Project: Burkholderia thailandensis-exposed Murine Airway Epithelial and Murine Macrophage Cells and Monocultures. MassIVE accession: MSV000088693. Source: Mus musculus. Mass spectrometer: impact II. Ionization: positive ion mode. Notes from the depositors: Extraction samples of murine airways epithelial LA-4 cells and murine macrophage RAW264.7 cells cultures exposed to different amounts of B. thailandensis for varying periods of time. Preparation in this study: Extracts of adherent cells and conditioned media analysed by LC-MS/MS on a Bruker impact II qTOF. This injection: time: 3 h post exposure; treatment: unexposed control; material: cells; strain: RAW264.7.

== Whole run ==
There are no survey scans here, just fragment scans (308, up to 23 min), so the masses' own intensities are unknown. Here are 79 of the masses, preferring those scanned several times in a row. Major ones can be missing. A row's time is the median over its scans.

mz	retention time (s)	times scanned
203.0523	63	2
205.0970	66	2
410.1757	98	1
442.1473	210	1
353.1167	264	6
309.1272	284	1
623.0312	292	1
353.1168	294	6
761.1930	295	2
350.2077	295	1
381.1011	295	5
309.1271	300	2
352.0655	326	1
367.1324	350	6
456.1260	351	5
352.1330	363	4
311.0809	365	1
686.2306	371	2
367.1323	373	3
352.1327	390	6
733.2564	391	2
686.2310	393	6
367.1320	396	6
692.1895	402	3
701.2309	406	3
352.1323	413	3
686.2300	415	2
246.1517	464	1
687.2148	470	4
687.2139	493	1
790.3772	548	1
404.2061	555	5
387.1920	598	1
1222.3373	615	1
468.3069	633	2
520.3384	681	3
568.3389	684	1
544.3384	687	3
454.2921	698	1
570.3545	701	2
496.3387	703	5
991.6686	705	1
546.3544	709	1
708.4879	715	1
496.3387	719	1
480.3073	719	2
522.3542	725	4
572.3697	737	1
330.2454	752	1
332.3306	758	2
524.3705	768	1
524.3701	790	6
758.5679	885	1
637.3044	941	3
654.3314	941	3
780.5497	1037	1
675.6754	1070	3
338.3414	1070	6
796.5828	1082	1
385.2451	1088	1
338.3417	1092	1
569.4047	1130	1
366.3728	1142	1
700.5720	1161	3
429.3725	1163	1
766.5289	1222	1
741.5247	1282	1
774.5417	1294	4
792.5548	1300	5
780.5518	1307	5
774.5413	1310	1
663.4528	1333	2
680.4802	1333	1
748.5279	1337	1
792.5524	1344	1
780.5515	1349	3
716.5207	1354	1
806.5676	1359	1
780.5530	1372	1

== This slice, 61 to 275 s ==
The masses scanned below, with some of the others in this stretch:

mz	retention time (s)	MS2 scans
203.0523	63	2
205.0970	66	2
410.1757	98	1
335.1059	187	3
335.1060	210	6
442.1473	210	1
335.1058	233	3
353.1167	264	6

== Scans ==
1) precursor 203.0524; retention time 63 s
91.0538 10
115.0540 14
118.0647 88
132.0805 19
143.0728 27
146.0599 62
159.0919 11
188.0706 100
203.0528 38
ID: Likely calcium adduct ion: CaC6H15N2OS+.

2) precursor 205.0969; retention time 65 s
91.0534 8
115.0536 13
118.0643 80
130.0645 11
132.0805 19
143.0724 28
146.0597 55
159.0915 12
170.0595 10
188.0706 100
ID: [M+H]+, C11H12N2O2, C(N)(Cc1c[nH]c2ccccc12)C(=O)O, Tryptophan [level 2].
Peaks:
  91.0534 C7H7+
  115.0536 C9H7+ (loss of C2H6N2O2)
  118.0643 C8H8N+ (loss of C3H5NO2)
  130.0645 C9H8N+ indolylmethyl (quinolinium)
  132.0805 C9H10N+ (loss of C2H3NO2)
  143.0724 C10H9N+•
  146.0597 C9H8NO+ (loss of C2H5NO)
  159.0915 C10H11N2+ tryptophan immonium
  170.0595 C11H8NO+ (loss of H2O + NH3)

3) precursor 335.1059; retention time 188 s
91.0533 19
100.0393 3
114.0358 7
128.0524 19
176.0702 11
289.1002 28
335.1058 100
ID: Losses from the precursor: CH2O2 to 289.1002. Small ions: 91.0533 C7H7+. Commonly read as 91.0533 (benzyl or tropylium), though other structures fit. No formula scored well. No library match.

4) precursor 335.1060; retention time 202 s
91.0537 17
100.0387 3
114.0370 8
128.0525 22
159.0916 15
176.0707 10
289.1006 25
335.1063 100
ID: Putatively Penicillin G (C16H18N2O4S, [M+H]+): CC1(C)SC2C(NC(=O)Cc3ccccc3)C(=O)N2C1C(=O)O.
Peaks:
  91.0537 C7H7+ benzyl/tropylium
  114.0370 C5H8NS+
  128.0525 C6H10NS+
  335.1063 C16H19N2O4S+ precursor

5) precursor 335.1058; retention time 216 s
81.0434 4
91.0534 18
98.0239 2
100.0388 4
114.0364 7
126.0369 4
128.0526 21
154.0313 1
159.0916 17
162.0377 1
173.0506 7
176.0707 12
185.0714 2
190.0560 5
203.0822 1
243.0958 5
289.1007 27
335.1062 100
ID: Small ions: 100.0388 C4H6NO2+, 91.0534 C7H7+. Commonly read as 91.0534 (benzyl or tropylium), though other structures fit. No formula scored well. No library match.

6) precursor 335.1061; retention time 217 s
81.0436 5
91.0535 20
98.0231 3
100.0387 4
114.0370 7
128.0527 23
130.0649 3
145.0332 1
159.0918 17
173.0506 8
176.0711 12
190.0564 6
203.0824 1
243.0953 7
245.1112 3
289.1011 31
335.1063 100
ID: Small ions: 100.0387 C4H6NO2+, 98.0231 C4H4NO2+, 91.0535 C7H7+, 81.0436 C4H5N2+. Commonly read as 91.0535 (benzyl or tropylium), though other structures fit. No formula scored well. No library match.

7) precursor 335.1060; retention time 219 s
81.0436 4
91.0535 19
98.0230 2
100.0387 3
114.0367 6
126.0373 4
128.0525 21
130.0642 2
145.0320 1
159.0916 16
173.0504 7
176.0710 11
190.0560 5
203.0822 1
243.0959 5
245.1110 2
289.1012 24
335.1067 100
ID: Small ions: 130.0642 C9H8N+, 100.0387 C4H6NO2+, 98.0230 C4H4NO2+, 91.0535 C7H7+, 81.0436 C4H5N2+. Commonly read as 91.0535 (benzyl or tropylium), though other structures fit. No formula scored well. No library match.

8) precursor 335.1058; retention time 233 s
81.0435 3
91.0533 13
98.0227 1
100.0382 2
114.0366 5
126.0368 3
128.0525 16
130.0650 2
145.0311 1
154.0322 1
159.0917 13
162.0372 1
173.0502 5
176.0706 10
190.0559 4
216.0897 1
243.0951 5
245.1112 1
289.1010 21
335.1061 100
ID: Small ions: 100.0382 C4H6NO2+, 98.0227 C4H4NO2+, 91.0533 C7H7+. Commonly read as 91.0533 (benzyl or tropylium), though other structures fit. No formula scored well. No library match.

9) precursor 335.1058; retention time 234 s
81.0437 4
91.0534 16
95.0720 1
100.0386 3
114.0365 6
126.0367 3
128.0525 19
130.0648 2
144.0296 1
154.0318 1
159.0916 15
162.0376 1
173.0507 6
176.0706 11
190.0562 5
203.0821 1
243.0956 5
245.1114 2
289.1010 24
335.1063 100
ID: Small ions: 100.0386 C4H6NO2+, 91.0534 C7H7+, 81.0437 C4H5N2+. Commonly read as 91.0534 (benzyl or tropylium), though other structures fit. No formula scored well. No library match.

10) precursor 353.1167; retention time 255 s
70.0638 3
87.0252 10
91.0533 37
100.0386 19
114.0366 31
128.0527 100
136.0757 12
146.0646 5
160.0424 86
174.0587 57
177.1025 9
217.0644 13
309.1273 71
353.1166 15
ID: Small ions: 100.0386 C4H6NO2+, 91.0533 C7H7+. Commonly read as 91.0533 (benzyl or tropylium), though other structures fit. No formula scored well. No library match.

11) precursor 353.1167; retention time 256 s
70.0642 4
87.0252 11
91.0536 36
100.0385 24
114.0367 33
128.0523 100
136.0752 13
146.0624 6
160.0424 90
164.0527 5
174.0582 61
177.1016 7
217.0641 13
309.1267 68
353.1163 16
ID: [M+H]+ of C16H20N2O5S, probably Benzylpenicilloic acid, CC1(C)SC(C(NC(=O)Cc2ccccc2)C(=O)O)NC1C(=O)O. Likely class: Carboxylic acids and derivatives.
Peaks:
  87.0252 C4H7S+
  91.0536 C7H7+ benzyl/tropylium
  100.0385 C4H6NO2+
  114.0367 C5H8NS+
  128.0523 C6H10NS+
  136.0752 C8H10NO+
  146.0624 C6H12NOS+
  160.0424 C6H10NO2S+
  177.1016 C10H13N2O+
  353.1163 C16H21N2O5S+ precursor
Chance of each structure for C16H20N2O5S [M+H]+:
  Benzylpenicilloic acid, CC1(C)SC(C(NC(=O)Cc2ccccc2)C(=O)O)NC1C(=O)O 0.70
  CC1(C)C(C(=O)O)N2C(=O)C(NC(=O)Cc3ccccc3)C2[SH]1O 0.07
  other 0.23

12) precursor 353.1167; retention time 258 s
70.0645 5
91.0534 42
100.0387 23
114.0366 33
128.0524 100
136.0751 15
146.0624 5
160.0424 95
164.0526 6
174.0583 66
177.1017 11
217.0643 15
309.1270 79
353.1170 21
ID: [M+H]+ of C16H20N2O5S, probably Benzylpenicilloic acid, CC1(C)SC(C(NC(=O)Cc2ccccc2)C(=O)O)NC1C(=O)O.
Peaks:
  70.0645 C4H8N+
  91.0534 C7H7+ benzyl/tropylium
  100.0387 C4H6NO2+
  114.0366 C5H8NS+
  128.0524 C6H10NS+
  136.0751 C8H10NO+
  146.0624 C6H12NOS+
  160.0424 C6H10NO2S+
  164.0526 C9H10NS+
  177.1017 C10H13N2O+
  353.1170 C16H21N2O5S+ precursor
Chance of each structure for C16H20N2O5S [M+H]+:
  Benzylpenicilloic acid, CC1(C)SC(C(NC(=O)Cc2ccccc2)C(=O)O)NC1C(=O)O 0.70
  CC1(C)C(C(=O)O)N2C(=O)C(NC(=O)Cc3ccccc3)C2[SH]1O 0.07
  other 0.23

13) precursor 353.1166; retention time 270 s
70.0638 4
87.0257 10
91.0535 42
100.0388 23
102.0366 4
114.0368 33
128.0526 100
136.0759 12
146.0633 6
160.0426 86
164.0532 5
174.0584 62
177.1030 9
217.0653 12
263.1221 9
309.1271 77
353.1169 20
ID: Tentative composition C16H21N2O5S+. Another ion of the same compound would help confirm this.

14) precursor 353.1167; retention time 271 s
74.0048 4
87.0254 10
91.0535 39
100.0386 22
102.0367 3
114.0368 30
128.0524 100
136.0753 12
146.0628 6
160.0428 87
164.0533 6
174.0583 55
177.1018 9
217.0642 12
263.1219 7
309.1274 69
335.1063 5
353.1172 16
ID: [M+H]+ of C16H20N2O5S, probably Benzylpenicilloic acid, CC1(C)SC(C(NC(=O)Cc2ccccc2)C(=O)O)NC1C(=O)O.

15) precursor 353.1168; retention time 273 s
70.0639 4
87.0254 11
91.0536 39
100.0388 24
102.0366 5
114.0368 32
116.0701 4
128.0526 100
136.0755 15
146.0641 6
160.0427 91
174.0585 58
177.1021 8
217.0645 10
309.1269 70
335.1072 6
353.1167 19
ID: [M+H]+ of C16H20N2O5S, probably Benzylpenicilloic acid, CC1(C)SC(C(NC(=O)Cc2ccccc2)C(=O)O)NC1C(=O)O.

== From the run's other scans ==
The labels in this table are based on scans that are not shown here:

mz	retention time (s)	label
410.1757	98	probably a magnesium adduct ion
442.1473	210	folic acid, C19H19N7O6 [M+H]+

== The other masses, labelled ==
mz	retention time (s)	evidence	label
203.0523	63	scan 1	probably a calcium adduct ion
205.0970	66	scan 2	putatively Tryptophan, C11H12N2O2 [M+H]+
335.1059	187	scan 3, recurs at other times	no label (perhaps background, or a peak's tail)
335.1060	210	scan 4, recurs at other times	putatively Penicillin G, C16H18N2O4S [M+H]+ (perhaps background, or a peak's tail)
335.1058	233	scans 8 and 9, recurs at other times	no label (perhaps background, or a peak's tail)
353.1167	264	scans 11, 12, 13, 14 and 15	likely Benzylpenicilloic acid, C16H20N2O5S [M+H]+